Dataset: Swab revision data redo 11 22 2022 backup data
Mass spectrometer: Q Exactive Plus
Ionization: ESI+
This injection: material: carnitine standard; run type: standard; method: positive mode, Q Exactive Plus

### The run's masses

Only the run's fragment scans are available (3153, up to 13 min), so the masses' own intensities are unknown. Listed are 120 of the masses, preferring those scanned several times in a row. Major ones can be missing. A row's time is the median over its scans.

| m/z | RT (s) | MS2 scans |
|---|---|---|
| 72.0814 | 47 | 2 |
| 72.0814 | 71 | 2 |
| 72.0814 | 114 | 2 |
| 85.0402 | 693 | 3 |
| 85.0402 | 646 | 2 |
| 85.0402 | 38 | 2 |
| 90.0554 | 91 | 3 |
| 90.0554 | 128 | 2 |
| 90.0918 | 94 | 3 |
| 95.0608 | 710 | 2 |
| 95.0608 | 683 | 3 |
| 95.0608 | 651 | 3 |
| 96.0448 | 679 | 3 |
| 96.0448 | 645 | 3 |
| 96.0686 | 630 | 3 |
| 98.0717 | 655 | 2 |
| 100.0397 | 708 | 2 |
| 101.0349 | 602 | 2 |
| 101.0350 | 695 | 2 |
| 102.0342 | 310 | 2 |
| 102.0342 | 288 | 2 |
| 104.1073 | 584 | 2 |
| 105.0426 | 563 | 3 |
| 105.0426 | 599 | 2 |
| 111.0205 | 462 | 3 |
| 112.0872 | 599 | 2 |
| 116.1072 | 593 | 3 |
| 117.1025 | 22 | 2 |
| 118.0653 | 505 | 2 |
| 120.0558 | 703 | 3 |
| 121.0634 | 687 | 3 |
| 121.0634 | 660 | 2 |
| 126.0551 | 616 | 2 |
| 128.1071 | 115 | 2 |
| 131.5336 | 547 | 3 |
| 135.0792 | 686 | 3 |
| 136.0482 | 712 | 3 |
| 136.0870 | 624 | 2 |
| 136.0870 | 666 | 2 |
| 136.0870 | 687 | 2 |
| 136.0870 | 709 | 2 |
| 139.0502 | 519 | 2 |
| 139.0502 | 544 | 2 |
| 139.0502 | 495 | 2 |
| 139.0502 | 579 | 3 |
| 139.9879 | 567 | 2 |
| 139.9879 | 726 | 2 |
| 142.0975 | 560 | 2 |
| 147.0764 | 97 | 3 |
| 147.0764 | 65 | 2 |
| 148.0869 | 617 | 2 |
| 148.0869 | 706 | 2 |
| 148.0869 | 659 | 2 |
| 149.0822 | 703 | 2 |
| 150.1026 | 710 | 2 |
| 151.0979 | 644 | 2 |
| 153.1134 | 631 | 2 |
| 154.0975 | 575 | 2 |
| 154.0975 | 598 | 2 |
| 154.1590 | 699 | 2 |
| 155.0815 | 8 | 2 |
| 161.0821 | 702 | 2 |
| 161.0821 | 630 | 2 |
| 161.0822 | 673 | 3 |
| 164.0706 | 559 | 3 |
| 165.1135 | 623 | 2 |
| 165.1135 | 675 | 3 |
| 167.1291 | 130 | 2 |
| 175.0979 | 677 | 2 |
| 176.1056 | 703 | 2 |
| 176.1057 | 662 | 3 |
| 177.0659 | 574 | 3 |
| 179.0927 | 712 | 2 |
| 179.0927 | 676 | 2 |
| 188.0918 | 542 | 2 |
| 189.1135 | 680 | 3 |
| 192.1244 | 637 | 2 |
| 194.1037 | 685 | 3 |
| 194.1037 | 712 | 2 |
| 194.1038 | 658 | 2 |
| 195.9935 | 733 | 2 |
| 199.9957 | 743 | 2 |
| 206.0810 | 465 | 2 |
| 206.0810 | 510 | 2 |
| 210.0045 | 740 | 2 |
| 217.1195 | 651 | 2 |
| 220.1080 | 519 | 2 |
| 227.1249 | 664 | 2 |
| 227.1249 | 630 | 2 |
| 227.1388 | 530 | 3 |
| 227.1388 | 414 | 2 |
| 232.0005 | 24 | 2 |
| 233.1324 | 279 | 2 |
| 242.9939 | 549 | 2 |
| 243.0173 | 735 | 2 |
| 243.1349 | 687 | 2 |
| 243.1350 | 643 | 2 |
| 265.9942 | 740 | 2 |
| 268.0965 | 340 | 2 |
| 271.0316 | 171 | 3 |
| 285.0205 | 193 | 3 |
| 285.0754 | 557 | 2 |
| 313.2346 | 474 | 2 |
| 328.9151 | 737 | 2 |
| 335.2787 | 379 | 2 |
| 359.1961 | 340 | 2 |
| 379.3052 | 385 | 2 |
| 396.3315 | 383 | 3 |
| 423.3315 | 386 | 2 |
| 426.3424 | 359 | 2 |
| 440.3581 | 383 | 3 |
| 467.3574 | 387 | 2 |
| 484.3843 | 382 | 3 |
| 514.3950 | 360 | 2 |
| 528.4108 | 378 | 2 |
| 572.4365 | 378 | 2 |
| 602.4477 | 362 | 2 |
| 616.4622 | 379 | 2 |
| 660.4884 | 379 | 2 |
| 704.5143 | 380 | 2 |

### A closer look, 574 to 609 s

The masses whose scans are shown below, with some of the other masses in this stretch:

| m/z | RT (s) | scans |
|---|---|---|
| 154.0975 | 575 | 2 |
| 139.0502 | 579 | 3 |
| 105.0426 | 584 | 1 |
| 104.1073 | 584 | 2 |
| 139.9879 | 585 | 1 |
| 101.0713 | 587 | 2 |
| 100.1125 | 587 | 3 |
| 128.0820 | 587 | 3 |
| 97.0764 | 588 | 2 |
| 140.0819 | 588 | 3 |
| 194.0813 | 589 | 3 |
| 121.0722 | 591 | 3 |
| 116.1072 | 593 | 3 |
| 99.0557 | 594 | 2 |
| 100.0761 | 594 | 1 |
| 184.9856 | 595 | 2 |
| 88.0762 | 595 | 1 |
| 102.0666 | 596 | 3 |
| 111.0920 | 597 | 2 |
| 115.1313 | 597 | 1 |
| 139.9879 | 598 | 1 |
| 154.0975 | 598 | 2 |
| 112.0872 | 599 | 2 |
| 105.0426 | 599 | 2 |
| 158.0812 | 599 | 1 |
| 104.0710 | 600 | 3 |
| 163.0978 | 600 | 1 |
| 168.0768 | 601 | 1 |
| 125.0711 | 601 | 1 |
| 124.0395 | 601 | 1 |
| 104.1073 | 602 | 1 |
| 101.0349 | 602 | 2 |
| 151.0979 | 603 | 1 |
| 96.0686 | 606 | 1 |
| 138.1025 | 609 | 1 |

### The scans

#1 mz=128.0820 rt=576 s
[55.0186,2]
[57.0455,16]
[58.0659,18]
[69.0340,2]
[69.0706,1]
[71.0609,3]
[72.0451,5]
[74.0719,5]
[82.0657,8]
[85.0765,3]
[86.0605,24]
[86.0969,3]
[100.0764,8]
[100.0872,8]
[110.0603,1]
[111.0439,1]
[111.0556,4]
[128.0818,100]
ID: Ion formula C5H10N3O+; adduct and structure open.
Annotated peaks:
- m/z 128.0818 C5H10N3O+ (precursor)
- m/z 111.0556 C5H7N2O+ (NH3 lost)
- m/z 100.0872 C4H10N3+ (CO lost)
- m/z 86.0605 C4H8NO+ (CH2N2 lost)
- m/z 85.0765 C4H9N2+ (HNCO lost)
- m/z 72.0451 C3H6NO+ (C2H4N2 lost)
- m/z 71.0609 C3H7N2+ (C2H3NO lost)
- m/z 69.0340 C4H5O+ (CH5N3 lost)
- m/z 58.0659 C3H8N+ (C2H2N2O lost)
- m/z 57.0455 C2H5N2+ (C3H5NO lost)
- m/z 55.0186 C3H3O+ (C2H7N3 lost)

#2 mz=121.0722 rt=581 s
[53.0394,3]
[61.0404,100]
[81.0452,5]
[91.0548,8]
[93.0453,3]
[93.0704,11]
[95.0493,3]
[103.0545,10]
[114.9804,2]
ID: Best ion formula, uncertain: C2H9N4O2+.

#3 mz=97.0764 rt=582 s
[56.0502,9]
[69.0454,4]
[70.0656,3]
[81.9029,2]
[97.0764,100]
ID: Ion formula C5H9N2+; adduct and structure open. Class: Azoles.
Annotated peaks:
- m/z 97.0764 C5H9N2+ (precursor)
- m/z 70.0656 C4H8N+ (HCN lost)
- m/z 69.0454 C3H5N2+ (C2H4 lost)
- m/z 56.0502 C3H6N+ (C2H3N lost)

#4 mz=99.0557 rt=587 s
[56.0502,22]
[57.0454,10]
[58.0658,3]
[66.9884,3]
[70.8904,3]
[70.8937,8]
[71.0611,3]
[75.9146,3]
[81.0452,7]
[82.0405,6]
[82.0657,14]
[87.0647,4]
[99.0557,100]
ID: Best ion formula, uncertain: C4H7N2O+.

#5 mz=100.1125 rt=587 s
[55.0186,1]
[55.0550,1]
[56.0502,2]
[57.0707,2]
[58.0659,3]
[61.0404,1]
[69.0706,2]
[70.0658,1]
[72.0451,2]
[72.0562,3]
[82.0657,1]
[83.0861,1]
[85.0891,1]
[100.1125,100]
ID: Best ion formula, uncertain: C6H14N+.
Annotated peaks:
- m/z 100.1125 C6H14N+ (precursor)
- m/z 83.0861 C6H11+ (NH3 lost)
- m/z 70.0658 C4H8N+ (C2H6 lost)
- m/z 69.0706 C5H9+ (CH5N lost)
- m/z 58.0659 C3H8N+ (C3H6 lost)
- m/z 57.0707 C4H9+ (C2H5N lost)
- m/z 56.0502 C3H6N+ (C3H8 lost)
- m/z 55.0550 C4H7+ (C2H7N lost)

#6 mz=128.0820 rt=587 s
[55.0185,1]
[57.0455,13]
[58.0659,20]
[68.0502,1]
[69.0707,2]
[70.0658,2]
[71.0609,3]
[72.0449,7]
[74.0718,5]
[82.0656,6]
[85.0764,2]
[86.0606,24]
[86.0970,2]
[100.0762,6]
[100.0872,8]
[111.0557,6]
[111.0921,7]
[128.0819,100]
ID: Ion formula C5H10N3O+; adduct and structure open.
Annotated peaks:
- m/z 128.0819 C5H10N3O+ (precursor)
- m/z 111.0557 C5H7N2O+ (NH3 lost)
- m/z 100.0872 C4H10N3+ (CO lost)
- m/z 86.0606 C4H8NO+ (CH2N2 lost)
- m/z 85.0764 C4H9N2+ (HNCO lost)
- m/z 72.0449 C3H6NO+ (C2H4N2 lost)
- m/z 71.0609 C3H7N2+ (C2H3NO lost)
- m/z 70.0658 C4H8N+ (CH2N2O lost)
- m/z 68.0502 C4H6N+ (CH4N2O lost)
- m/z 58.0659 C3H8N+ (C2H2N2O lost)
- m/z 57.0455 C2H5N2+ (C3H5NO lost)
- m/z 55.0185 C3H3O+ (C2H7N3 lost)

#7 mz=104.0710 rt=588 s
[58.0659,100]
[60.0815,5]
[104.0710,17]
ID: Ion C4H10NO2+, likely [M+H]+ of C4H9NO2; structure open. Class: Carboxylic acids and derivatives.
Annotated peaks:
- m/z 104.0710 C4H10NO2+ (precursor)
- m/z 60.0815 C3H10N+ (CO2 lost)
- m/z 58.0659 C3H8N+ (CH2O2 lost)

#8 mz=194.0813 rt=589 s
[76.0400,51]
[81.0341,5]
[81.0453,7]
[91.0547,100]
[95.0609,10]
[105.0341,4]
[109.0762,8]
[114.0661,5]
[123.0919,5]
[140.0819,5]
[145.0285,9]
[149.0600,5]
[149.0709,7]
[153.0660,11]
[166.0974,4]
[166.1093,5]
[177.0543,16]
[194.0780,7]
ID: Ion C10H12NO3+, likely [M+H]+ of C10H11NO3; structure open.
Structure candidates for C10H11NO3 [M+H]+, most likely first:
- Phenylacetylglycine, O=C(O)CNC(=O)Cc1ccccc1 0.35
- not listed 0.65
Annotated peaks:
- m/z 177.0543 C10H9O3+ (NH3 lost)
- m/z 149.0600 C9H9O2+ (CH3NO lost)
- m/z 145.0285 C9H5O2+
- m/z 105.0341 C7H5O+ (C3H7NO2 lost)
- m/z 91.0547 C7H7+
- m/z 81.0341 C5H5O+
- m/z 76.0400 C2H6NO2+

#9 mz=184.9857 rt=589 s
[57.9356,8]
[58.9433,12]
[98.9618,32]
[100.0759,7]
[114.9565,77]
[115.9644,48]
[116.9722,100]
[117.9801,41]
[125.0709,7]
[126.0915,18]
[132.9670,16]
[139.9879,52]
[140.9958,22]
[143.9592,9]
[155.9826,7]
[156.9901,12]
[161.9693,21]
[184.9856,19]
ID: Likely inorganic or metal-containing ion.

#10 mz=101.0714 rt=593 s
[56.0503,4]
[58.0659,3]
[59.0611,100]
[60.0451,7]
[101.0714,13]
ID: Ion C4H9N2O+, likely [M+H]+ of C4H8N2O; structure open.
Annotated peaks:
- m/z 101.0714 C4H9N2O+ (precursor)
- m/z 60.0451 C2H6NO+ (C2H3N lost)
- m/z 59.0611 C2H7N2+ (C2H2O lost)

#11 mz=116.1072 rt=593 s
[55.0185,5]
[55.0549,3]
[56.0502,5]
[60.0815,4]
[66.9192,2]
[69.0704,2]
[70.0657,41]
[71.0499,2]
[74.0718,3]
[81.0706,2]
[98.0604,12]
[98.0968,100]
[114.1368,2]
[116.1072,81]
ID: Ion formula C6H14NO+; adduct and structure open.
Annotated peaks:
- m/z 116.1072 C6H14NO+ (precursor)
- m/z 98.0968 C6H12N+ (H2O lost)
- m/z 70.0657 C4H8N+ (C2H6O lost)
- m/z 60.0815 C3H10N+ (C3H4O lost)
- m/z 56.0502 C3H6N+ (C3H8O lost)
- m/z 55.0185 C3H3O+

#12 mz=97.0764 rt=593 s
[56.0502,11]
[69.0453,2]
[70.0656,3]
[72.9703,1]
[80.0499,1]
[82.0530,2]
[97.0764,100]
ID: Ion formula C5H9N2+; adduct and structure open.
Annotated peaks:
- m/z 97.0764 C5H9N2+ (precursor)
- m/z 80.0499 C5H6N+ (NH3 lost)
- m/z 70.0656 C4H8N+ (HCN lost)
- m/z 69.0453 C3H5N2+ (C2H4 lost)
- m/z 56.0502 C3H6N+ (C2H3N lost)

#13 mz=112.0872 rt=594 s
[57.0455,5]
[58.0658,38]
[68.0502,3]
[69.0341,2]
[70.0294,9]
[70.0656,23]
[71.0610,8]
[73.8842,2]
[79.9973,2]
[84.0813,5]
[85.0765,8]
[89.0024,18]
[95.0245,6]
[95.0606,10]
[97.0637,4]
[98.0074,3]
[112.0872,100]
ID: Ion C5H10N3+, likely [M+H]+ of C5H9N3; structure open.
Annotated peaks:
- m/z 112.0872 C5H10N3+ (precursor)
- m/z 95.0606 C5H7N2+ (NH3 lost)
- m/z 85.0765 C4H9N2+ (HCN lost)
- m/z 71.0610 C3H7N2+ (C2H3N lost)
- m/z 70.0656 C4H8N+ (CH2N2 lost)
- m/z 68.0502 C4H6N+ (CH4N2 lost)
- m/z 58.0658 C3H8N+ (C2H2N2 lost)
- m/z 57.0455 C2H5N2+ (C3H5N lost)

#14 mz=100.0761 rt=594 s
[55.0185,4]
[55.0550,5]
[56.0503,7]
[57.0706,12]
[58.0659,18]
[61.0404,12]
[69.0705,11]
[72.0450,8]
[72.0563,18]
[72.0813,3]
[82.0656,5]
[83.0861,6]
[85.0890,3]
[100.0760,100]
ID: Ion C5H10NO+, likely [M+H]+ of C5H9NO; structure open.
Annotated peaks:
- m/z 100.0760 C5H10NO+ (precursor)
- m/z 82.0656 C5H8N+ (H2O lost)
- m/z 72.0813 C4H10N+ (CO lost)
- m/z 72.0450 C3H6NO+ (C2H4 lost)
- m/z 58.0659 C3H8N+ (C2H2O lost)
- m/z 57.0706 C4H9+ (HNCO lost)
- m/z 56.0503 C3H6N+ (C2H4O lost)
- m/z 55.0550 C4H7+ (CH3NO lost)
- m/z 55.0185 C3H3O+ (C2H7N lost)

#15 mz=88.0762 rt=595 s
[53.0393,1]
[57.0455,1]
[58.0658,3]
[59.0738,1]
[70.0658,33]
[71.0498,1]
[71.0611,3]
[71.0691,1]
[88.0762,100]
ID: Ion C4H10NO+, likely [M+H]+ of C4H9NO; structure open.
Structure candidates for C4H9NO [M+H]+, most likely first:
- 2-methylazetidin-2-ol, CC1(O)CCN1 0.07
- 3-aminobut-3-en-2-ol, C=C(N)C(C)O 0.05
- 1-imino-2-methylpropan-2-ol, CC(C)(O)C=N 0.03
- not listed 0.85
Annotated peaks:
- m/z 88.0762 C4H10NO+ (precursor)
- m/z 70.0658 C4H8N+ (H2O lost)
- m/z 58.0658 C3H8N+ (CH2O lost)

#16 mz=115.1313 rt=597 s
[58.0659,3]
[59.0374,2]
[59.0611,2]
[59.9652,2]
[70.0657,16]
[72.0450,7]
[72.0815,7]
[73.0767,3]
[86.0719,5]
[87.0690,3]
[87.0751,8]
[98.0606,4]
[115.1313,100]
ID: Formula: undetermined. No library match.

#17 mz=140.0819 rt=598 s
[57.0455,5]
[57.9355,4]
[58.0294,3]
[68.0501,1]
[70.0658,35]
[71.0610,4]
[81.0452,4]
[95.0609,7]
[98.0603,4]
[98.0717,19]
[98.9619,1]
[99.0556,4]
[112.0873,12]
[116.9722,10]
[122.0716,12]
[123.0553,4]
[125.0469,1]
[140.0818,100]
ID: Ion formula C6H10N3O+; adduct and structure open.
Annotated peaks:
- m/z 140.0818 C6H10N3O+ (precursor)
- m/z 123.0553 C6H7N2O+ (NH3 lost)
- m/z 122.0716 C6H8N3+ (H2O lost)
- m/z 112.0873 C5H10N3+ (CO lost)
- m/z 99.0556 C4H7N2O+ (C2H3N lost)
- m/z 98.0717 C4H8N3+ (C2H2O lost)
- m/z 98.0603 C5H8NO+ (CH2N2 lost)
- m/z 95.0609 C5H7N2+ (CH3NO lost)
- m/z 81.0452 C4H5N2+ (C2H5NO lost)
- m/z 71.0610 C3H7N2+ (C3H3NO lost)
- m/z 70.0658 C4H8N+ (C2H2N2O lost)
- m/z 68.0501 C4H6N+ (C2H4N2O lost)
- m/z 58.0294 C2H4NO+ (C4H6N2 lost)
- m/z 57.0455 C2H5N2+ (C4H5NO lost)

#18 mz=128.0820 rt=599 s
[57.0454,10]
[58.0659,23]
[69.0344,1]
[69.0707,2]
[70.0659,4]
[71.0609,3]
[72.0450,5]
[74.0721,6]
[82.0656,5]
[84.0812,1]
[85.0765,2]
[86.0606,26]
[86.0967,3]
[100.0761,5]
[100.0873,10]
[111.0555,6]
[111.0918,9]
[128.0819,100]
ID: Ion formula C5H10N3O+; adduct and structure open.
Annotated peaks:
- m/z 128.0819 C5H10N3O+ (precursor)
- m/z 111.0555 C5H7N2O+ (NH3 lost)
- m/z 100.0873 C4H10N3+ (CO lost)
- m/z 86.0606 C4H8NO+ (CH2N2 lost)
- m/z 85.0765 C4H9N2+ (HNCO lost)
- m/z 72.0450 C3H6NO+ (C2H4N2 lost)
- m/z 71.0609 C3H7N2+ (C2H3NO lost)
- m/z 70.0659 C4H8N+ (CH2N2O lost)
- m/z 69.0344 C4H5O+ (CH5N3 lost)
- m/z 58.0659 C3H8N+ (C2H2N2O lost)
- m/z 57.0454 C2H5N2+ (C3H5NO lost)

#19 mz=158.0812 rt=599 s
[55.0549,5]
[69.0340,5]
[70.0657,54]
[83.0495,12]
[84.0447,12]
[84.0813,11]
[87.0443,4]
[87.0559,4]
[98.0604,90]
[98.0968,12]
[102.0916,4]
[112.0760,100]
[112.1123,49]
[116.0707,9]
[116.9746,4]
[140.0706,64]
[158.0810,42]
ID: Ion formula C7H12NO3+; adduct and structure open.
Annotated peaks:
- m/z 158.0810 C7H12NO3+ (precursor)
- m/z 140.0706 C7H10NO2+ (H2O lost)
- m/z 116.0707 C5H10NO2+ (C2H2O lost)
- m/z 112.0760 C6H10NO+ (CH2O2 lost)
- m/z 98.0604 C5H8NO+ (C2H4O2 lost)
- m/z 87.0443 C4H7O2+ (C3H5NO lost)
- m/z 84.0813 C5H10N+ (C2H2O3 lost)
- m/z 84.0447 C4H6NO+ (C3H6O2 lost)
- m/z 83.0495 C5H7O+ (C2H5NO2 lost)
- m/z 70.0657 C4H8N+ (C3H4O3 lost)
- m/z 69.0340 C4H5O+ (C3H7NO2 lost)
- m/z 55.0549 C4H7+

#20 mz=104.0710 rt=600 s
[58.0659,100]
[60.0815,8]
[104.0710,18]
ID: Ion C4H10NO2+, likely [M+H]+ of C4H9NO2; structure open. Class: Carboxylic acids and derivatives.
Structure candidates for C4H9NO2 [M+H]+, most likely first:
- 2-aminobutyric acid, CCC(N)C(=O)O 0.14
- Dimethylglycine, CN(C)CC(=O)O 0.04
- N-Ethylglycine, CCNCC(=O)O 0.03
- not listed 0.79
Annotated peaks:
- m/z 104.0710 C4H10NO2+ (precursor)
- m/z 60.0815 C3H10N+ (CO2 lost)
- m/z 58.0659 C3H8N+ (CH2O2 lost)

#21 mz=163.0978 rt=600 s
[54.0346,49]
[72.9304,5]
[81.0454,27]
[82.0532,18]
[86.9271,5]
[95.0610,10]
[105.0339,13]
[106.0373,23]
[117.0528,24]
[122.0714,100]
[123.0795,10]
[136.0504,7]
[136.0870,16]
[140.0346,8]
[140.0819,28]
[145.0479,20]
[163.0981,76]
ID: Ion formula C8H11N4+; adduct and structure open.
Annotated peaks:
- m/z 163.0981 C8H11N4+ (precursor)
- m/z 136.0870 C7H10N3+ (HCN lost)
- m/z 122.0714 C6H8N3+ (C2H3N lost)
- m/z 95.0610 C5H7N2+ (C3H4N2 lost)
- m/z 81.0454 C4H5N2+ (C4H6N2 lost)
- m/z 54.0346 C3H4N+

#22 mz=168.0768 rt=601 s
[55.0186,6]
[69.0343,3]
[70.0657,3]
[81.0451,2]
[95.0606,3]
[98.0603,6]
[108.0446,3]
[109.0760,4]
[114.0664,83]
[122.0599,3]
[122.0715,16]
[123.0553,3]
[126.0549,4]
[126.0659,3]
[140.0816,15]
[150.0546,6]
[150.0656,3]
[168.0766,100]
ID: Ion formula C7H10N3O2+; adduct and structure open.
Annotated peaks:
- m/z 168.0766 C7H10N3O2+ (precursor)
- m/z 140.0816 C6H10N3O+ (CO lost)
- m/z 126.0549 C6H8NO2+ (CH2N2 lost)
- m/z 122.0715 C6H8N3+ (CH2O2 lost)
- m/z 114.0664 C4H8N3O+ (C3H2O lost)
- m/z 109.0760 C6H9N2+ (CHNO2 lost)
- m/z 98.0603 C5H8NO+ (C2H2N2O lost)
- m/z 55.0186 C3H3O+

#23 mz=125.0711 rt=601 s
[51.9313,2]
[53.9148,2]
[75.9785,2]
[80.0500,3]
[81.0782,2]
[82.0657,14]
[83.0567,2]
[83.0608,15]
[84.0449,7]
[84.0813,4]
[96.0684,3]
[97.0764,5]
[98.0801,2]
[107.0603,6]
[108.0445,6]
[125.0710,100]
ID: Ion formula C6H9N2O+; adduct and structure open.
Annotated peaks:
- m/z 125.0710 C6H9N2O+ (precursor)
- m/z 108.0445 C6H6NO+ (NH3 lost)
- m/z 107.0603 C6H7N2+ (H2O lost)
- m/z 97.0764 C5H9N2+ (CO lost)
- m/z 84.0449 C4H6NO+ (C2H3N lost)
- m/z 83.0608 C4H7N2+ (C2H2O lost)
- m/z 82.0657 C5H8N+ (HNCO lost)
- m/z 80.0500 C5H6N+ (CH3NO lost)

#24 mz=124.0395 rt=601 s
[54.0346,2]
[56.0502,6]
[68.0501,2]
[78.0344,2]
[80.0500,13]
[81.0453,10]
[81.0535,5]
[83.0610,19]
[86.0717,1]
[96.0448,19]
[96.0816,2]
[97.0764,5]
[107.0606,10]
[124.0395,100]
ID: Likely nicotinic acid, O=C(O)c1cccnc1 (C6H5NO2, [M+H]+).

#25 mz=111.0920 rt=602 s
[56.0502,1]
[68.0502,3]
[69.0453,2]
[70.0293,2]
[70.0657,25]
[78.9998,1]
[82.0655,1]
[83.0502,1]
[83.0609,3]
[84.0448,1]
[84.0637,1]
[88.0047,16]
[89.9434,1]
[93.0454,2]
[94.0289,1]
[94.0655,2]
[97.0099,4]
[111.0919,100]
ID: Ion formula C6H11N2+; adduct and structure open.
Annotated peaks:
- m/z 111.0919 C6H11N2+ (precursor)
- m/z 94.0655 C6H8N+ (NH3 lost)
- m/z 83.0609 C4H7N2+ (C2H4 lost)
- m/z 70.0657 C4H8N+ (C2H3N lost)
- m/z 69.0453 C3H5N2+ (C3H6 lost)
- m/z 68.0502 C4H6N+ (C2H5N lost)
- m/z 56.0502 C3H6N+ (C3H5N lost)

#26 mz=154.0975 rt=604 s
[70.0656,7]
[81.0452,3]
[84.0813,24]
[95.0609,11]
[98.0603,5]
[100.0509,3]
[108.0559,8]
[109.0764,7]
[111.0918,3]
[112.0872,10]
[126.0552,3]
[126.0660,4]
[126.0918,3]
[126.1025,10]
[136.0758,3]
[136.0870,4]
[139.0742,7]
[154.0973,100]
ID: Ion C7H12N3O+, likely [M+H]+ of C7H11N3O; structure open.
Annotated peaks:
- m/z 154.0973 C7H12N3O+ (precursor)
- m/z 139.0742 C6H9N3O+•
- m/z 136.0870 C7H10N3+ (H2O lost)
- m/z 126.1025 C6H12N3+ (CO lost)
- m/z 126.0660 C5H8N3O+ (C2H4 lost)
- m/z 112.0872 C5H10N3+ (C2H2O lost)
- m/z 111.0918 C6H11N2+ (HNCO lost)
- m/z 109.0764 C6H9N2+ (CH3NO lost)
- m/z 108.0559 C5H6N3+ (C2H6O lost)
- m/z 100.0509 C3H6N3O+ (C4H6 lost)
- m/z 98.0603 C5H8NO+ (C2H4N2 lost)
- m/z 95.0609 C5H7N2+ (C2H5NO lost)
- m/z 84.0813 C5H10N+ (C2H2N2O lost)
- m/z 81.0452 C4H5N2+ (C3H7NO lost)
- m/z 70.0656 C4H8N+ (C3H4N2O lost)

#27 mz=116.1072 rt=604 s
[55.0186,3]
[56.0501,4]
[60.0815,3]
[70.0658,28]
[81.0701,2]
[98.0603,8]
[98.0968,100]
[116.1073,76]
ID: Ion formula C6H14NO+; adduct and structure open.
Annotated peaks:
- m/z 116.1073 C6H14NO+ (precursor)
- m/z 98.0968 C6H12N+ (H2O lost)
- m/z 70.0658 C4H8N+ (C2H6O lost)

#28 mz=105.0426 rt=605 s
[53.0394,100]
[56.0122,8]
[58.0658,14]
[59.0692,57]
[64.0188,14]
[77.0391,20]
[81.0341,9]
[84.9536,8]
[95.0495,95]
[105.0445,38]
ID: Small ions: 53.0394 C4H5+. Formula: undetermined. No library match.

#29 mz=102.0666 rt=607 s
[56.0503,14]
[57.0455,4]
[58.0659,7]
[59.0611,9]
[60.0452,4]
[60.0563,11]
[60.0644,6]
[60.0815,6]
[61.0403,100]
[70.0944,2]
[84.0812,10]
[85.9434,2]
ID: Best ion formula, uncertain: C3H8N3O+.
Annotated peaks:
- m/z 59.0611 C2H7N2+ (HNCO lost)
- m/z 57.0455 C2H5N2+ (CH3NO lost)

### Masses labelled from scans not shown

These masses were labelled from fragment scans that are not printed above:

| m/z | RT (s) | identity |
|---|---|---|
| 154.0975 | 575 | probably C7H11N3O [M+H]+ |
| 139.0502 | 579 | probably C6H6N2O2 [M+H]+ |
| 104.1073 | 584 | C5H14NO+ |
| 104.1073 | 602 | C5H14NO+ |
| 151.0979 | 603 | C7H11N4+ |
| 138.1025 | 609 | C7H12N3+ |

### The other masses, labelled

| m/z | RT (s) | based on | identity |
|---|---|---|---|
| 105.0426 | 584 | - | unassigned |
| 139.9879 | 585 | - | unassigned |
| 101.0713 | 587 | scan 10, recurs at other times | probably C4H8N2O [M+H]+ (perhaps background, or a peak's tail) |
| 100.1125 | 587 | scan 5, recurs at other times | tentatively C6H14N+ (perhaps background, or a peak's tail) |
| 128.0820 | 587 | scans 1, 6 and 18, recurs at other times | C5H10N3O+ (perhaps background, or a peak's tail) |
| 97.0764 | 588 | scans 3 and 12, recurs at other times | C5H9N2+ (perhaps background, or a peak's tail) |
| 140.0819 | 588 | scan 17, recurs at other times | C6H10N3O+ (perhaps background, or a peak's tail) |
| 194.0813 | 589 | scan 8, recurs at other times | probably C10H11NO3 [M+H]+ (perhaps background, or a peak's tail) |
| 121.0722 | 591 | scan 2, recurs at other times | tentatively C2H9N4O2+ (perhaps background, or a peak's tail) |
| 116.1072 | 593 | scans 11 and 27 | C6H14NO+ |
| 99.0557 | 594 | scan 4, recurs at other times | tentatively C4H7N2O+ (perhaps background, or a peak's tail) |
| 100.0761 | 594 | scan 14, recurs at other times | probably C5H9NO [M+H]+ (perhaps background, or a peak's tail) |
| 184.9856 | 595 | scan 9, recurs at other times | probably an inorganic or metal-containing ion (perhaps background, or a peak's tail) |
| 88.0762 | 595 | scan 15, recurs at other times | probably C4H9NO [M+H]+ (perhaps background, or a peak's tail) |
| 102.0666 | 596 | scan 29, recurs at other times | tentatively C3H8N3O+ (perhaps background, or a peak's tail) |
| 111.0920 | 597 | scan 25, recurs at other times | C6H11N2+ (perhaps background, or a peak's tail) |
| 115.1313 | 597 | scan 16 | unassigned |
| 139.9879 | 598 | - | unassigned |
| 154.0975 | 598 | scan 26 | probably C7H11N3O [M+H]+ |
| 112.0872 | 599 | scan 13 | probably C5H9N3 [M+H]+ |
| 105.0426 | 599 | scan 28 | unassigned |
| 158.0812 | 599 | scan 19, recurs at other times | C7H12NO3+ (perhaps background, or a peak's tail) |
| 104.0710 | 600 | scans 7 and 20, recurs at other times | probably C4H9NO2 [M+H]+ (perhaps background, or a peak's tail) |
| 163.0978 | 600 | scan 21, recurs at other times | C8H11N4+ (perhaps background, or a peak's tail) |
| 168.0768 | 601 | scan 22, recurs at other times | C7H10N3O2+ (perhaps background, or a peak's tail) |
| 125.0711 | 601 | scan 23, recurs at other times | C6H9N2O+ (perhaps background, or a peak's tail) |
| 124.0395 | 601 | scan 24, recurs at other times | likely nicotinic acid, C6H5NO2 [M+H]+ (perhaps background, or a peak's tail) |
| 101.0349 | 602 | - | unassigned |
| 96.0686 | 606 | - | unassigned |